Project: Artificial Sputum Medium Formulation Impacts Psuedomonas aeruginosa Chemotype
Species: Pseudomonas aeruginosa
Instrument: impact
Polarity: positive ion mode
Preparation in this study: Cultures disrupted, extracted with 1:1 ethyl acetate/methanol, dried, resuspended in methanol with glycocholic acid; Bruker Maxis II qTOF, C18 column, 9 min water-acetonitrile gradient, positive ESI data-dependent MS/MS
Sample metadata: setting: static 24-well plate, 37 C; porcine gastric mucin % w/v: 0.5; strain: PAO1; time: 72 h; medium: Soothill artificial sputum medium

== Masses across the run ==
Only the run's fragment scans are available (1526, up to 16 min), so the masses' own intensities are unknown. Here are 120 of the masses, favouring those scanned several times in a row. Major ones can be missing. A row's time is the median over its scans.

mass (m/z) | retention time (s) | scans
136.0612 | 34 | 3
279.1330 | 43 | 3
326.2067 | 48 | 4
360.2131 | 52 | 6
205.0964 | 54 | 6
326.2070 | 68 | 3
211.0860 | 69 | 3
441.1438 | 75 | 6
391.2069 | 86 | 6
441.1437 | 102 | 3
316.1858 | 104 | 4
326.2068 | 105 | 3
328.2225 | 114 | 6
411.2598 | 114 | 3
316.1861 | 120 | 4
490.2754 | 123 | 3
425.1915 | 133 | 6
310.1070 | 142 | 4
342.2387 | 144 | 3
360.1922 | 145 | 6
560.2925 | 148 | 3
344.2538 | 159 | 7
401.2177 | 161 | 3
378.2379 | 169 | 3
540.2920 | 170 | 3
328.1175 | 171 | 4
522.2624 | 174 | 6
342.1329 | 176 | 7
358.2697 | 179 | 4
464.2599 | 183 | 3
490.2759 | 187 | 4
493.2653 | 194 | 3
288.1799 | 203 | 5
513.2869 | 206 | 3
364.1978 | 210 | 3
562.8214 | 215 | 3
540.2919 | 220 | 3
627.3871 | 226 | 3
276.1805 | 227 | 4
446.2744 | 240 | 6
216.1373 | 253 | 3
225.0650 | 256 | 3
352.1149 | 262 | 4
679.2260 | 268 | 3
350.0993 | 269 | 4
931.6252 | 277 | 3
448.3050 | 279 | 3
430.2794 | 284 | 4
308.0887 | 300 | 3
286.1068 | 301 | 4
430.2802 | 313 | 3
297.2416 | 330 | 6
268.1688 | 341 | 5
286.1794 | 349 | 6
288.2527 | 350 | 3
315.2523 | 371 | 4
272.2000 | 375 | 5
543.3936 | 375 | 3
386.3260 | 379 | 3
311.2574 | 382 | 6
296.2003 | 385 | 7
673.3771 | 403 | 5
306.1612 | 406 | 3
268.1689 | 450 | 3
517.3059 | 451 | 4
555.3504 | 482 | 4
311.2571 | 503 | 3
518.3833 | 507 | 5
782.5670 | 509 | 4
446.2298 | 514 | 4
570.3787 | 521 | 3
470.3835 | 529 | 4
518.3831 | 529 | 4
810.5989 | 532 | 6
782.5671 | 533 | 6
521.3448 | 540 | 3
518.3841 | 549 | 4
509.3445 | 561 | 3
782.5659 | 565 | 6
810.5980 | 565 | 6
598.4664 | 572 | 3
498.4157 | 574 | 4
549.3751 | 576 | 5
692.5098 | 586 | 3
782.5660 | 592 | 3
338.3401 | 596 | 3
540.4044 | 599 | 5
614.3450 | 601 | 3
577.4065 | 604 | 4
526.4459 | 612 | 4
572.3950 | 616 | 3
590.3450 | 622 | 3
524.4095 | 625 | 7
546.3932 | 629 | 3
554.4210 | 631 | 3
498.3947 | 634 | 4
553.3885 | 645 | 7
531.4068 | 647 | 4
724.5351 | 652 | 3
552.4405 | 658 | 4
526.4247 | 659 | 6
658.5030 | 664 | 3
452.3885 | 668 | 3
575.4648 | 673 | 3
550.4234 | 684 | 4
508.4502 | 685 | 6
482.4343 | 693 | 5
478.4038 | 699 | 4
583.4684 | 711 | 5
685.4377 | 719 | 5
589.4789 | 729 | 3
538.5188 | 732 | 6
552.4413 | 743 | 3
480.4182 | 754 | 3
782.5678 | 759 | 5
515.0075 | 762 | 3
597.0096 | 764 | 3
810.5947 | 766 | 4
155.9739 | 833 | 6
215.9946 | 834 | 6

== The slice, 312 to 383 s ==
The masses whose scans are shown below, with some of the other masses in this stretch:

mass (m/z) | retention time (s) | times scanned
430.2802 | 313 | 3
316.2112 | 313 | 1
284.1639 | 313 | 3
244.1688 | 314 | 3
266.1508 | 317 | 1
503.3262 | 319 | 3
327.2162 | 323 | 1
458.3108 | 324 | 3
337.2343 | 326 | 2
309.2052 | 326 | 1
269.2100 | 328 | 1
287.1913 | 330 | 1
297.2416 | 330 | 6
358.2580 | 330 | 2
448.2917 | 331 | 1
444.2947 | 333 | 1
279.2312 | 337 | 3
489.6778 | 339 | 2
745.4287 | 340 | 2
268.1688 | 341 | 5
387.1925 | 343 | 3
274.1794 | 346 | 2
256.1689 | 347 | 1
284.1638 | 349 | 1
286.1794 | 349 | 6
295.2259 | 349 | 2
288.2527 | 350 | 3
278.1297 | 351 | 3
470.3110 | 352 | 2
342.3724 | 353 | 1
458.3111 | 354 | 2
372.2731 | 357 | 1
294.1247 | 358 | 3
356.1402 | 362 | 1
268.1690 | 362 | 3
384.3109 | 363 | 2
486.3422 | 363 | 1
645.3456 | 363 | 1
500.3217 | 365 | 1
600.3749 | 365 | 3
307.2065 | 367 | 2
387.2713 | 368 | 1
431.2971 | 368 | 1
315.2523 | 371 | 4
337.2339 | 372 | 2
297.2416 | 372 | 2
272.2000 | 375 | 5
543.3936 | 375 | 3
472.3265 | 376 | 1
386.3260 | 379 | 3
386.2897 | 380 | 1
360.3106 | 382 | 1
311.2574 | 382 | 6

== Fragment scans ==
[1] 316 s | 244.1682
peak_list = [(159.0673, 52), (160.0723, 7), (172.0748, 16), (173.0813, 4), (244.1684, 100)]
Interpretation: [M+H]+ of C16H21NO: HHQ, CCCCCCCc1cc(=O)c2ccccc2[nH]1. (p = 1.00).
Annotated peaks: 159.0673 C10H9NO+•; 172.0748 C11H10NO+ (C5H12 lost); 244.1684 precursor
Possible structures for C16H21NO [M+H]+ (probability): HHQ, CCCCCCCc1cc(=O)c2ccccc2[nH]1 (1.00); something else (0.00)

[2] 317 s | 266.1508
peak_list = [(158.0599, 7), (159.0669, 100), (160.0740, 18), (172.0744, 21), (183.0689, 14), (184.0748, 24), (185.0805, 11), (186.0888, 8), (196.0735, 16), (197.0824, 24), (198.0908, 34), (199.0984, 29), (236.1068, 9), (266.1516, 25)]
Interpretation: Comes out with scan 1, and together they fit one molecule, C16H21NO, as [M+H]+ there and [M+Na]+ here. The ion is then C16H21NNaO+.

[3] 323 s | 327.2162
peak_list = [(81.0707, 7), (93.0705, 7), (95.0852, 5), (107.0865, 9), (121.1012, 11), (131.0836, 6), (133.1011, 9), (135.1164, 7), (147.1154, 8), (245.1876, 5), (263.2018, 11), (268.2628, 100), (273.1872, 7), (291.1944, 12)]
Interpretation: The ion is C18H31O5+. A better scan would help confirm this. Some main peaks are unassigned, so the spectrum may be mixed.

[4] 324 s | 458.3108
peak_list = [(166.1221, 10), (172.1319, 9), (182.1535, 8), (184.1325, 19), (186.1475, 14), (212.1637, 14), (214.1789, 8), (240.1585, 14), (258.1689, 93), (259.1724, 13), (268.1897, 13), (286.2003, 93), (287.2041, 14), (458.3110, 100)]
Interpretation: Ranked ion formulas (unconfirmed): C24H44NO7+, score 0.29. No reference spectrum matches.

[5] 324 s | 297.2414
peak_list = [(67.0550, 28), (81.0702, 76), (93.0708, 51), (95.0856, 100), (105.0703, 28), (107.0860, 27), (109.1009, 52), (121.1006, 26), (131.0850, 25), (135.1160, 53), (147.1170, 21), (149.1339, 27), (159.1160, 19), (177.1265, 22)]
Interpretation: The ion is C18H33O3+. (p = 1.00).
Annotated peaks: 67.0550 C5H7+; 81.0702 C6H9+; 95.0856 C7H11+; 105.0703 C8H9+; 107.0860 C8H11+ (C10H22O3 lost); 109.1009 C8H13+ (C10H20O3 lost); 121.1006 C9H13+ (C9H20O3 lost); 131.0850 C10H11+; 135.1160 C10H15+ (C8H18O3 lost); 147.1170 C11H15+; 159.1160 C12H15+

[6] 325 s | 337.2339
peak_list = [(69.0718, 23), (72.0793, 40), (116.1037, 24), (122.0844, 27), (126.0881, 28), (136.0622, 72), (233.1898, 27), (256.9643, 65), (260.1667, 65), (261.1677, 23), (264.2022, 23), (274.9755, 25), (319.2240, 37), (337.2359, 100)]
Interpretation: Neutral losses: H2O to 319.2240. No formula scored well. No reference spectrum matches.

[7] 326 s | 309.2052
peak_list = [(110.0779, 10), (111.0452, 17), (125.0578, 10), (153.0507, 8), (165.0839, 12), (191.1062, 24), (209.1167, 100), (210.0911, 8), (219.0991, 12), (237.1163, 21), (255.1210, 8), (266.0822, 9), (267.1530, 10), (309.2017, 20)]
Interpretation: Best ion formula, uncertain: C18H29O4+. (p = 0.51).
Annotated peaks: 191.1062 C12H15O2+ (C6H14O2 lost); 209.1167 C12H17O3+ (C6H12O lost)

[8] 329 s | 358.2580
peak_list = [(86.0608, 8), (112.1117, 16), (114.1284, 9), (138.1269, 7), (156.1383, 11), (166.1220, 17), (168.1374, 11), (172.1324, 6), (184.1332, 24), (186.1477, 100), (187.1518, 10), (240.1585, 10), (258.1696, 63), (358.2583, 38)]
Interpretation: Ranked ion formulas (unconfirmed): C19H36NO5+, score 0.84. The first would be C19H35NO5 as [M+H]+. If C19H36NO5+: assigned product ions: 258.1696 C13H24NO4+, 240.1585 C13H22NO3+, 186.1477 C10H20NO2+, 184.1332 C10H18NO2+, 172.1324 C9H18NO2+, 168.1374 C10H18NO+, 166.1220 C10H16NO+, 156.1383 C9H18NO+, 138.1269 C9H16N+, 114.1284 C7H16N+, 112.1117 C7H14N+, 86.0608 C4H8NO+. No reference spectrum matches.

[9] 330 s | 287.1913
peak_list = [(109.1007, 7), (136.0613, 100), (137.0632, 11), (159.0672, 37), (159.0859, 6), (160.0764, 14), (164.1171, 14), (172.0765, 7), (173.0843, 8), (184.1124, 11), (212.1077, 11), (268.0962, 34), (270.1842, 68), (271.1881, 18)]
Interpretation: No formula scored well. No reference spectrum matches.

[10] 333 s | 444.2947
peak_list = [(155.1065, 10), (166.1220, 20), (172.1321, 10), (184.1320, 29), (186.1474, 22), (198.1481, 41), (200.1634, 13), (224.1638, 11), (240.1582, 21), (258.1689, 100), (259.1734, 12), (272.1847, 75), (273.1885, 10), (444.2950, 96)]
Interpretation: Ranked ion formulas (unconfirmed): C23H42NO7+, score 0.68. If C23H42NO7+: peaks explained: 272.1847 C14H26NO4+, 258.1689 C13H24NO4+, 240.1582 C13H22NO3+, 224.1638 C13H22NO2+, 200.1634 C11H22NO2+, 198.1481 C11H20NO2+, 184.1320 C10H18NO2+, 172.1321 C9H18NO2+, 166.1220 C10H16NO+, 155.1065 C9H15O2+. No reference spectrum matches.

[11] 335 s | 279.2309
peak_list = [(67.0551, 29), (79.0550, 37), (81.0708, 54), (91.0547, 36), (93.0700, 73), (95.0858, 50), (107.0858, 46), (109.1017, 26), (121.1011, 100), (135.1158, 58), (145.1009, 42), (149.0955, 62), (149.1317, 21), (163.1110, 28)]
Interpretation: The ion is C18H31O2+. (p = 1.00).
Annotated peaks: 67.0551 C5H7+; 79.0550 C6H7+; 91.0547 C7H7+ (C11H24O2 lost); 93.0700 C7H9+ (C11H22O2 lost); 95.0858 C7H11+ (C11H20O2 lost); 107.0858 C8H11+ (C10H20O2 lost); 109.1017 C8H13+ (C10H18O2 lost); 121.1011 C9H13+ (C9H18O2 lost); 135.1158 C10H15+ (C8H16O2 lost); 145.1009 C11H13+; 149.0955 C10H13O+ (C8H18O lost); 149.1317 C11H17+ (C7H14O2 lost); 163.1110 C11H15O+ (C7H16O lost)

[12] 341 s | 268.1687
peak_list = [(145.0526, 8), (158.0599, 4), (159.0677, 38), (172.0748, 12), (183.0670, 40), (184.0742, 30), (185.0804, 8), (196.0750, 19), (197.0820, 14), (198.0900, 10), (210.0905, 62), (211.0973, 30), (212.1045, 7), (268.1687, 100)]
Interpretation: Ranked ion formulas (unconfirmed): C18H22NO+, score 0.93. The first would be C18H21NO as [M+H]+. If C18H22NO+: peaks explained: 210.0905 C14H12NO+, 196.0750 C13H10NO+, 172.0748 C11H10NO+, 158.0599 C10H8NO+. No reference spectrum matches.

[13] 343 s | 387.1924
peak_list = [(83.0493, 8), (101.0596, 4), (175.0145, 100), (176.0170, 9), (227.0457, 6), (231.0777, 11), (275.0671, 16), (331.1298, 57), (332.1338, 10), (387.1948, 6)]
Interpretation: Best ion formula, uncertain: C19H32O6P+. (p = 0.66).
Annotated peaks: 83.0493 C5H7O+; 101.0596 C5H9O2+; 175.0145 C6H8O4P+; 227.0457 C10H12O4P+ (C9H20O2 lost); 231.0777 C10H16O4P+ (C9H16O2 lost); 275.0671 C11H16O6P+ (C8H16 lost); 331.1298 C15H24O6P+ (C4H8 lost); 387.1948 precursor
Possible structures for C19H31O6P [M+H]+ (probability): CC(C)(C)c1ccc(OP2(=O)OCC(CO)(CO)CO2)c(C(C)(C)C)c1 (in silico) (0.18); something else (0.82)

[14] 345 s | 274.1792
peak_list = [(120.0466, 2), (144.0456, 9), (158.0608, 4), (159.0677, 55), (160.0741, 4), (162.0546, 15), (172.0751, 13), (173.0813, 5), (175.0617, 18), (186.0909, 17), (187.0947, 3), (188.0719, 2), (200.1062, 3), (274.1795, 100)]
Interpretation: Likely formula C17H23NO2 ([M+H]+, ion C17H24NO2+). (p = 0.98).
Annotated peaks: 158.0608 C10H8NO+ (C7H16O lost); 159.0677 C10H9NO+•; 162.0546 C9H8NO2+ (C8H16 lost); 172.0751 C11H10NO+ (C6H14O lost); 175.0617 C10H9NO2+•; 186.0909 C12H12NO+ (C5H12O lost); 200.1062 C13H14NO+ (C4H10O lost); 274.1795 precursor
Possible structures for C17H23NO2 [M+H]+ (probability): 2-n-octyl-4-hydroxyquinoline N-oxide, CCCCCCCCc1cc(O)c2ccccc2[n+]1[O-] (0.48); 2-heptyl-1-methoxy-4(1H)-quinolinone, CCCCCCCc1cc(=O)c2ccccc2n1OC (0.05); something else (0.47)

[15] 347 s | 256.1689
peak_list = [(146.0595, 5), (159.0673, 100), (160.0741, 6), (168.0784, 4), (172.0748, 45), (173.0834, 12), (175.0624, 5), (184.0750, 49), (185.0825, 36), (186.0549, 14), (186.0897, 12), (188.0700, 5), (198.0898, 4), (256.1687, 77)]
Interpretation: Appears at about the same time as scan 14, and together they fit one molecule, C17H23NO2, as [M+H]+ there and [M+H-H2O]+ here. So this ion is probably C17H22NO+.
Annotated peaks: 146.0595 C9H8NO+ (C8H14 lost); 159.0673 C10H9NO+•; 172.0748 C11H10NO+ (C6H12 lost); 173.0834 C11H11NO+•; 184.0750 C12H10NO+ (C5H12 lost); 185.0825 C12H11NO+•; 256.1687 precursor

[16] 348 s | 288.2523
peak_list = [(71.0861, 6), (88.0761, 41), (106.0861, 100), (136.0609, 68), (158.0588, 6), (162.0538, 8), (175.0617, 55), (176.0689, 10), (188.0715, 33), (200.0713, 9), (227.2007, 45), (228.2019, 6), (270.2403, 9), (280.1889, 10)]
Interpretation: Tentatively Lauryl diethanolamide, CCCCCCCCCCCC(=O)N(CCO)CCO or a related isomer (C16H33NO3, [M+H]+). (p = 0.56).
Annotated peaks: 71.0861 C5H11+; 88.0761 C4H10NO+; 106.0861 C4H12NO2+ (C12H22O lost); 227.2007 C14H27O2+ (C2H7NO lost)

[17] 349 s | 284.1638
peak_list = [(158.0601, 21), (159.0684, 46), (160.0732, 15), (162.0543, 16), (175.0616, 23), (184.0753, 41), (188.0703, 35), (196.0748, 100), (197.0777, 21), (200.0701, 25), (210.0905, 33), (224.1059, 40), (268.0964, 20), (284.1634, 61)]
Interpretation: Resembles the [M+H]+ spectrum of a known compound (CCCCCC=CCc1c(C)c(O)c2ccccc2[n+]1[O-], m/z 286.1802); the precursor differs by -H2. So [M+H]+ of C18H21NO2. The scaffold is a hypothesis.
Annotated peaks: 158.0601 C10H8NO+ (C8H14O lost); 159.0684 C10H9NO+•; 162.0543 C9H8NO2+ (C9H14 lost); 184.0753 C12H10NO+ (C6H12O lost); 188.0703 C11H10NO2+ (C7H12 lost); 196.0748 C13H10NO+ (C5H12O lost); 200.0701 C12H10NO2+ (C6H12 lost); 210.0905 C14H12NO+ (C4H10O lost); 224.1059 C15H14NO+ (C3H8O lost); 284.1634 precursor

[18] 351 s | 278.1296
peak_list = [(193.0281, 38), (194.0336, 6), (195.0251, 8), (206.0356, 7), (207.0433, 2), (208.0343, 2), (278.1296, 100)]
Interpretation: Likely formula C16H20ClNO ([M+H]+, ion C16H21ClNO+). (p = 1.00).
Annotated peaks: 193.0281 C10H8ClNO+•; 206.0356 C11H9ClNO+ (C5H12 lost); 278.1296 precursor

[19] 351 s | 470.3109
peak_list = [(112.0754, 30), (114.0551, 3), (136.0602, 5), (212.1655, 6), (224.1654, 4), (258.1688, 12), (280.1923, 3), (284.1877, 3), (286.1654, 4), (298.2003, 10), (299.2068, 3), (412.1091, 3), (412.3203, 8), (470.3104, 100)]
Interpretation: Low-mass fragments fit 114.0551 C5H8NO2+. No formula scored well. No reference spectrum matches.

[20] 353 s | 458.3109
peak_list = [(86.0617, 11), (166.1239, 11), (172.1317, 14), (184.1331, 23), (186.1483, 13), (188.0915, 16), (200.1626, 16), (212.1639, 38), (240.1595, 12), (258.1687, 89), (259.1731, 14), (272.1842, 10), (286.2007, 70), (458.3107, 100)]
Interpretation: Ranked ion formulas (unconfirmed): C24H44NO7+, score 0.33. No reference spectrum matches.

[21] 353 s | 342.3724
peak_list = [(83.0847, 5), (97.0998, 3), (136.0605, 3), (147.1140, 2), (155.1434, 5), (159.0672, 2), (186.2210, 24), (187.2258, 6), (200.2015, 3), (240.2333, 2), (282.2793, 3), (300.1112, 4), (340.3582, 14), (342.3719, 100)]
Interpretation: Best ion formula, uncertain: C22H48NO+. A better scan would help confirm this. (p = 0.78).
Annotated peaks: 83.0847 C6H11+; 155.1434 C10H19O+; 186.2210 C12H28N+ (C10H20O lost); 200.2015 C12H26NO+ (C10H22 lost); 342.3719 precursor

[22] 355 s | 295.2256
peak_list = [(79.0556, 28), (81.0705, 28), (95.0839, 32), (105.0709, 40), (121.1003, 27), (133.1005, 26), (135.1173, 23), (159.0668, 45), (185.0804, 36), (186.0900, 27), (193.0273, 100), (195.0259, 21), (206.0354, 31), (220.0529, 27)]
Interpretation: Best ion formula, uncertain: C18H31O3+. Some main peaks are unassigned, so the spectrum may be mixed.

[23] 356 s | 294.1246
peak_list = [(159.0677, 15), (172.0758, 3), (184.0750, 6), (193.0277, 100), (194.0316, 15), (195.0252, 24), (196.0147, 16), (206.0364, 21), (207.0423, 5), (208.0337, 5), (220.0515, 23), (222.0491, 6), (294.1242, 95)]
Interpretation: Likely calcium adduct ion: CaC12H27O3Cl+. (p = 0.72)

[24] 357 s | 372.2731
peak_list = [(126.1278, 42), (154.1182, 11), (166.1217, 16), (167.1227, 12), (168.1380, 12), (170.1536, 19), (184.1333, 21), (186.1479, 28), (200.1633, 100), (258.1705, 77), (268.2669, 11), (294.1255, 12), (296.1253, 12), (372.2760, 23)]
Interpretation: Best ion formula, uncertain: C20H38NO5+. (p = 0.78).
Annotated peaks: 126.1278 C8H16N+; 166.1217 C10H16NO+; 168.1380 C10H18NO+; 170.1536 C10H20NO+; 184.1333 C10H18NO2+ (C10H20O3 lost); 186.1479 C10H20NO2+ (C10H18O3 lost); 200.1633 C11H22NO2+ (C9H16O3 lost); 258.1705 C13H24NO4+ (C7H14O lost); 372.2760 precursor

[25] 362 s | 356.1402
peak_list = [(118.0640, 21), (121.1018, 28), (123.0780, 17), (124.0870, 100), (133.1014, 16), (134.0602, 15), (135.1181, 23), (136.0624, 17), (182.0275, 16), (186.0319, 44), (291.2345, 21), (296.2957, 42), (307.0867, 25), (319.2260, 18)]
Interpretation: Low-mass fragments fit 133.1014 C10H13+, 121.1018 C9H13+. No formula scored well. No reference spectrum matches.

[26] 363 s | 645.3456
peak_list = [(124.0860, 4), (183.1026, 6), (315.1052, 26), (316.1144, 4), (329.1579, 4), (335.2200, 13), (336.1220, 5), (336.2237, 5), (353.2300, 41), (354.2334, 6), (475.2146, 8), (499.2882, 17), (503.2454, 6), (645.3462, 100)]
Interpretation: Likely formula C30H54O13 ([M+Na]+, ion C30H54NaO13+). (p = 0.76).
Annotated peaks: 315.1052 C12H20NaO8+; 316.1144 C14H20O8+•; 499.2882 C24H44NaO9+ (C6H10O4 lost); 645.3462 precursor
Possible structures for C30H54O13 [M+Na]+ (probability): CCCCCCCC(CC(=O)O)OC(=O)CC(CCCCC)OC1OC(C)C(O)C(O)C1OC1OC(C)C(O)C(O)C1O (0.39); CCCCCCCC(CC(=O)OC(CCCCC)CC(=O)O)OC1OC(C)C(O)C(O)C1OC1OC(C)C(O)C(O)C1O (0.05); something else (0.56)

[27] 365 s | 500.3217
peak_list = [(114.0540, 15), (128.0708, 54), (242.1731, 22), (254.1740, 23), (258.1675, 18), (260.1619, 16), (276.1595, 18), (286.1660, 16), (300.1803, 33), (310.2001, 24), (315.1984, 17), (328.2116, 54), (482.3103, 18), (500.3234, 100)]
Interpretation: Best ion formula, uncertain: C27H42N5O4+. (p = 0.53).
Annotated peaks: 114.0540 C5H8NO2+; 128.0708 C6H10NO2+; 254.1740 C14H24NO3+; 260.1619 C14H20N4O+•; 276.1595 C16H22NO3+; 286.1660 C15H20N5O+; 300.1803 C16H22N5O+; 310.2001 C17H28NO4+ (C10H14N4 lost); 328.2116 C18H26N5O+ (C9H16O3 lost); 482.3103 C27H40N5O3+ (H2O lost); 500.3234 precursor

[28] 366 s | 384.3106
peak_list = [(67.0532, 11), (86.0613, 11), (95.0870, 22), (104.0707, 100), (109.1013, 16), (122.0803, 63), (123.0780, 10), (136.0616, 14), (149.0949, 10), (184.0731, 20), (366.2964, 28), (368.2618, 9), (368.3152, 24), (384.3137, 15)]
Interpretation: The ion is C22H42NO4+. (p = 0.97).
Annotated peaks: 67.0532 C5H7+; 104.0707 C4H10NO2+; 109.1013 C8H13+; 122.0803 C4H12NO3+; 149.0949 C10H13O+; 384.3137 precursor

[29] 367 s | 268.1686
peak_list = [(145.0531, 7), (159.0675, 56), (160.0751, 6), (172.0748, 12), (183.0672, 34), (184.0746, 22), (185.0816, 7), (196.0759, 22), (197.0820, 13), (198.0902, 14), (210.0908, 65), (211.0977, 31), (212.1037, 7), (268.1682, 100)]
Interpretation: Ranked ion formulas (unconfirmed): C18H22NO+, score 0.92. The first would be C18H21NO as [M+H]+. If C18H22NO+: fragments: 210.0908 C14H12NO+, 198.0902 C13H12NO+, 196.0759 C13H10NO+, 184.0746 C12H10NO+, 172.0748 C11H10NO+, 160.0751 C10H10NO+. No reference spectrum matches.

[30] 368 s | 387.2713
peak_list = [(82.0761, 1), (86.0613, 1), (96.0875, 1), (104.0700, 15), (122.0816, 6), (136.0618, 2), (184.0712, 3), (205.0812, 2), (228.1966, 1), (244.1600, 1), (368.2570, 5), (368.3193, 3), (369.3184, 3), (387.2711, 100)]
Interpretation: Low-mass fragments fit 122.0816 C4H12NO3+, 104.0700 C4H10NO2+. No formula scored well. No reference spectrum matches.

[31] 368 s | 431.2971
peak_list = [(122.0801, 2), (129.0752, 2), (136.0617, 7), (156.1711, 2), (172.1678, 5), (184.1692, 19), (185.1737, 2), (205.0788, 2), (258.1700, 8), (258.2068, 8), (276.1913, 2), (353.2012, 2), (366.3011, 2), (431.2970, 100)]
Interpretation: No formula scored well. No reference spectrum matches.

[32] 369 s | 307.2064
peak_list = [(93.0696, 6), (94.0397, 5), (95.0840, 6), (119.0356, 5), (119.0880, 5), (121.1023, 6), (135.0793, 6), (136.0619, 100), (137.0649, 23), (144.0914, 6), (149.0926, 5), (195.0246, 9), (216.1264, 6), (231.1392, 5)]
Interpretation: Low-mass fragments fit 94.0397 C4H4N3+, 93.0696 C7H9+. No formula scored well. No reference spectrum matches.

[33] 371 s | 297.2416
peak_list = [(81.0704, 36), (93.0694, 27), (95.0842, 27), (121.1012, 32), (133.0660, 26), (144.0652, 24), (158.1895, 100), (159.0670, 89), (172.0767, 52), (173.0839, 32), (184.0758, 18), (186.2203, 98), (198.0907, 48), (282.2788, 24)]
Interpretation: Best ion formula, uncertain: C18H33O3+. Some main peaks are unassigned, so the spectrum may be mixed.

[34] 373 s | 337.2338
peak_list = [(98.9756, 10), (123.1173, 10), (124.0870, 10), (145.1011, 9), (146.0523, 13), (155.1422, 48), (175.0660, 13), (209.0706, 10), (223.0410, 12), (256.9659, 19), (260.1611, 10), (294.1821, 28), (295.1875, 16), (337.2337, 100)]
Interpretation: Neutral losses: C3H6 to 295.1875. Low-mass fragments fit 123.1173 C9H15+. No formula scored well. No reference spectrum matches.

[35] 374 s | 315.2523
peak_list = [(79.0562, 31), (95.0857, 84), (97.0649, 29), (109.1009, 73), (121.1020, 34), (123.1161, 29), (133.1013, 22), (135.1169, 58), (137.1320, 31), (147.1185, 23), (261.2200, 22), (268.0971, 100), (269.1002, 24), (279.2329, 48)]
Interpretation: Likely formula C18H34O4 ([M+H]+, ion C18H35O4+). (p = 0.71).
Annotated peaks: 95.0857 C7H11+; 97.0649 C6H9O+; 109.1009 C8H13+; 121.1020 C9H13+; 123.1161 C9H15+ (C9H20O4 lost); 133.1013 C10H13+; 135.1169 C10H15+; 137.1320 C10H17+ (C8H18O4 lost); 261.2200 C18H29O+ (3 H2O lost); 279.2329 C18H31O2+ (2 H2O lost)

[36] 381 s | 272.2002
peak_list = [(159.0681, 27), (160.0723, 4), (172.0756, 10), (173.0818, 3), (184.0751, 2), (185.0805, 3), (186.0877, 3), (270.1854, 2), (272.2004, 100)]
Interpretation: [M+H]+ of C18H25NO; best candidate, uncertain: 2-Nonylquinolin-4(1h)-One, CCCCCCCCCc1cc(=O)c2ccccc2[nH]1. (p = 0.65).
Annotated peaks: 159.0681 C10H9NO+•; 172.0756 C11H10NO+ (C7H16 lost); 272.2004 precursor
Possible structures for C18H25NO [M+H]+ (probability): 2-Nonylquinolin-4(1h)-One, CCCCCCCCCc1cc(=O)c2ccccc2[nH]1 (0.65); 3-methyl-2-octyl-1H-quinolin-4-one, CCCCCCCCc1[nH]c2ccccc2c(=O)c1C (0.04); something else (0.31)

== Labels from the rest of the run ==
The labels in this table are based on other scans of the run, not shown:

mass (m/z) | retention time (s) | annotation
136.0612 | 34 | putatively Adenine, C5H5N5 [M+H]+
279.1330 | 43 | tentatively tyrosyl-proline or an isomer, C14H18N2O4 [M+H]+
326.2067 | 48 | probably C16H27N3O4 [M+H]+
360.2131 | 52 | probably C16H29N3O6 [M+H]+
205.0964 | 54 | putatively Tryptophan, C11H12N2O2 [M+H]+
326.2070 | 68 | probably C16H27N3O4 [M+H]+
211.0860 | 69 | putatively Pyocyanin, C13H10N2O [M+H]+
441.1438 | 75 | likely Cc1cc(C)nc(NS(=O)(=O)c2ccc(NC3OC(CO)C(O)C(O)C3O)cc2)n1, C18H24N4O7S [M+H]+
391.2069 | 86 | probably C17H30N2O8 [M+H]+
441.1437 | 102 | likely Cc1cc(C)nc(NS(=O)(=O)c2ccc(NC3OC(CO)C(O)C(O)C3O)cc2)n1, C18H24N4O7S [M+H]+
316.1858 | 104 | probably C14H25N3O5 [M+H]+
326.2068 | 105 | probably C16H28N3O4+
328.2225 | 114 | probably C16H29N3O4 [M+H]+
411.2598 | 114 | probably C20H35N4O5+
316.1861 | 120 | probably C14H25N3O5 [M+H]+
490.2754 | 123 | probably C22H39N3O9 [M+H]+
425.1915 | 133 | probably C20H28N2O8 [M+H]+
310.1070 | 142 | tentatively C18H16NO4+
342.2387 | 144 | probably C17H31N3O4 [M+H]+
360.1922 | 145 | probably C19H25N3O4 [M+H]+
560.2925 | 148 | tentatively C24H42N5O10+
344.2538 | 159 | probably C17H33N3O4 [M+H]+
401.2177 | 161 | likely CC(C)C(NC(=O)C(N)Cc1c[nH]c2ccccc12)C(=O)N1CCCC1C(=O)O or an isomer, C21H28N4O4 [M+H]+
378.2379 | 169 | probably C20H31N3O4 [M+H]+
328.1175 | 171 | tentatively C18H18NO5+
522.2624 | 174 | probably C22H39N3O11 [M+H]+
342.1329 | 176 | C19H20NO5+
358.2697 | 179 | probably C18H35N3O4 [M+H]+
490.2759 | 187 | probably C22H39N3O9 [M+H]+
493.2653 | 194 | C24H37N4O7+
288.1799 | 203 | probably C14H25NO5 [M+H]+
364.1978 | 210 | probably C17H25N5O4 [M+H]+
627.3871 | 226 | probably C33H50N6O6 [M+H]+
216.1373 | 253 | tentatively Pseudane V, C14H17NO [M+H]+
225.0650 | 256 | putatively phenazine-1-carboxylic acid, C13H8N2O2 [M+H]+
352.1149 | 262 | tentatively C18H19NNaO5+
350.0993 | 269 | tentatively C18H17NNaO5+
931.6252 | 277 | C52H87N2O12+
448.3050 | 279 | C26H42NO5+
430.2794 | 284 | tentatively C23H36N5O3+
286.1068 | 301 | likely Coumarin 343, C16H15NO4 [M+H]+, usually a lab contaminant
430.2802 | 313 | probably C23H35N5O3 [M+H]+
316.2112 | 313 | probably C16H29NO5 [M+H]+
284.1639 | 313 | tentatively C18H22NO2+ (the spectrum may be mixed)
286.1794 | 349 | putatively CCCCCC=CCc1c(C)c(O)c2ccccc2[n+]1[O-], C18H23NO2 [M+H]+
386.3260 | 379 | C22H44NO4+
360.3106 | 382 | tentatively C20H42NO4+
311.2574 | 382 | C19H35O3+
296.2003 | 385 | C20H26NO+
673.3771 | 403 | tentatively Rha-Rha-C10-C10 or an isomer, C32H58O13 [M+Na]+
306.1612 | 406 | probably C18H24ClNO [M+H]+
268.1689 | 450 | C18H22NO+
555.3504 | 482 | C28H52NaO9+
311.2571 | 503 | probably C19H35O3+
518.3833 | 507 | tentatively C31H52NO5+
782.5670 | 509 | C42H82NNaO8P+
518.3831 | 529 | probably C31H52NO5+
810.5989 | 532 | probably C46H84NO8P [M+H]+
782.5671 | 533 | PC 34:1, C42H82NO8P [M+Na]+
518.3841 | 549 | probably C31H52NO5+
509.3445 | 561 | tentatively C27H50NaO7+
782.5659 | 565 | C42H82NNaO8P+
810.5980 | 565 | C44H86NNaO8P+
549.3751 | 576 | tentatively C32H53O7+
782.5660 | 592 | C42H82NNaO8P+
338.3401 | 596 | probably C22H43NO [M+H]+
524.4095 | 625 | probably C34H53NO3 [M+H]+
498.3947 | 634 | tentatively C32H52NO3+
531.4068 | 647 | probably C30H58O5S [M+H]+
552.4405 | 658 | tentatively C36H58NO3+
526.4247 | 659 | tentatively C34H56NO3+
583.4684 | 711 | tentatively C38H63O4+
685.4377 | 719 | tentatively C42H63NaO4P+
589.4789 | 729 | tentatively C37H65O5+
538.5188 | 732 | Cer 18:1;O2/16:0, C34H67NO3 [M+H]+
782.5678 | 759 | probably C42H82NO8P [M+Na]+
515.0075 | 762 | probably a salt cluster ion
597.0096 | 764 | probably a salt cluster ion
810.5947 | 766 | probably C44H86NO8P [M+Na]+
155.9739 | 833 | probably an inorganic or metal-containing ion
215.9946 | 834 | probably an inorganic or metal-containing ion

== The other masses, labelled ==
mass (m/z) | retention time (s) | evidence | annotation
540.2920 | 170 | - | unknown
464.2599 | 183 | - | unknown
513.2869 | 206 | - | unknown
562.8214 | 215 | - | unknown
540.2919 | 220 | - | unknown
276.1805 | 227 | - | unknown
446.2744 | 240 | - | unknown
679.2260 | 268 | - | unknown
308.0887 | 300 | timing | probably [M+Na]+ of the molecule that gives 286.1068 (likely Coumarin 343), usually a lab contaminant
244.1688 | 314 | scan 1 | HHQ, C16H21NO [M+H]+
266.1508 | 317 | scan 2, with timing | probably [M+Na]+ of the molecule that gives 244.1688 (HHQ)
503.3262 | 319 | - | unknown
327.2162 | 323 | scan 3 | probably C18H31O5+ (the spectrum may be mixed)
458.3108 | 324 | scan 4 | unknown
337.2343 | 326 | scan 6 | unknown
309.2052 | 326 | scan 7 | tentatively C18H29O4+
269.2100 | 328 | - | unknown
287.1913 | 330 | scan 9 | unknown
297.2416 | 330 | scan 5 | C18H33O3+
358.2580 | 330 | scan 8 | unknown
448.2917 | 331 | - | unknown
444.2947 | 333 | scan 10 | unknown
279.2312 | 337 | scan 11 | C18H31O2+
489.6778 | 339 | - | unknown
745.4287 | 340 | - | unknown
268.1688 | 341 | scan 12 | unknown
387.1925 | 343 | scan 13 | tentatively C19H32O6P+
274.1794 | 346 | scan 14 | probably C17H23NO2 [M+H]+
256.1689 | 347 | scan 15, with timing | probably [M+H-H2O]+ of the molecule that gives 274.1794 (C17H23NO2)
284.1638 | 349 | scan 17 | probably C18H21NO2 [M+H]+
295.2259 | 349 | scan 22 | tentatively C18H31O3+ (the spectrum may be mixed)
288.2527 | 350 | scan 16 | tentatively Lauryl diethanolamide or an isomer, C16H33NO3 [M+H]+, usually a lab contaminant
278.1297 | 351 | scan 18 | probably C16H20ClNO [M+H]+
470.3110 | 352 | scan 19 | unknown
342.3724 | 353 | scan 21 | tentatively C22H48NO+
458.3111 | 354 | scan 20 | unknown
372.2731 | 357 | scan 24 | tentatively C20H38NO5+
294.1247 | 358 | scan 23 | probably a calcium adduct ion
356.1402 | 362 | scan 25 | unknown
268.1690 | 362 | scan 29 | unknown
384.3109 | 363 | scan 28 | C22H42NO4+
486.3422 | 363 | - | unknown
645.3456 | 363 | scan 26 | probably C30H54O13 [M+Na]+
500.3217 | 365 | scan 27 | tentatively C27H42N5O4+
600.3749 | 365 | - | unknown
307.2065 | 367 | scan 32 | unknown
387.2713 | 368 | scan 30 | unknown
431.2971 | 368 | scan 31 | unknown
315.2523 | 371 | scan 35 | probably C18H34O4 [M+H]+
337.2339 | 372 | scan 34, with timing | probably [M+Na]+ of the molecule that gives 315.2523 (C18H34O4)
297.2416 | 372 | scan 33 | tentatively C18H33O3+ (the spectrum may be mixed)
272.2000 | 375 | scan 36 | tentatively 2-Nonylquinolin-4(1h)-One, C18H25NO [M+H]+
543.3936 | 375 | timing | probably [2M+H]+ of the molecule that gives 272.2000 (tentatively 2-Nonylquinolin-4(1h)-One)
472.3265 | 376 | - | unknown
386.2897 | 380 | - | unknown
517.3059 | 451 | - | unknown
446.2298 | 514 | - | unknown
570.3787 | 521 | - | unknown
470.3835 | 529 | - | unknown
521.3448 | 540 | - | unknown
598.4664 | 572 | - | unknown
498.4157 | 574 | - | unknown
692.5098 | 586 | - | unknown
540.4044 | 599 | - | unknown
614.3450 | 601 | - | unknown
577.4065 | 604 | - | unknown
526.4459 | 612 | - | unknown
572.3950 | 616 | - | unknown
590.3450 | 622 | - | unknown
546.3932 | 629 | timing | probably [M+Na]+ of the molecule that gives 524.4095 (C34H53NO3)
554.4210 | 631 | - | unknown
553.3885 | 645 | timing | probably [M+Na]+ of the molecule that gives 531.4068 (C30H58O5S)
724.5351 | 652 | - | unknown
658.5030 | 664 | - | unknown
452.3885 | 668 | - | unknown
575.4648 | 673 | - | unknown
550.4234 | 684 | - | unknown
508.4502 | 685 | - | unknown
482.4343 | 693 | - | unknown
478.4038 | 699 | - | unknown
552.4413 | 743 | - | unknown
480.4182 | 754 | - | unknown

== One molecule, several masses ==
- At 301 s, 2 masses probably come from one molecule, likely Coumarin 343 (C16H15NO4), usually a lab contaminant: 286.1068 [M+H]+ and 308.0887 [M+Na]+.
- At 314 s, 2 masses probably come from one molecule, HHQ (C16H21NO): 244.1688 [M+H]+ and 266.1508 [M+Na]+.
- At 346 s, 2 masses probably come from one molecule, C17H23NO2: 274.1794 [M+H]+ and 256.1689 [M+H-H2O]+.
- At 371 s, 2 masses probably come from one molecule, C18H34O4: 315.2523 [M+H]+ and 337.2339 [M+Na]+.
- At 375 s, 2 masses probably come from one molecule, tentatively 2-Nonylquinolin-4(1h)-One (C18H25NO): 272.2000 [M+H]+ and 543.3936 [2M+H]+.
- At 625 s, 2 masses probably come from one molecule, C34H53NO3: 524.4095 [M+H]+ and 546.3932 [M+Na]+.
- At 647 s, 2 masses probably come from one molecule, C30H58O5S: 531.4068 [M+H]+ and 553.3885 [M+Na]+.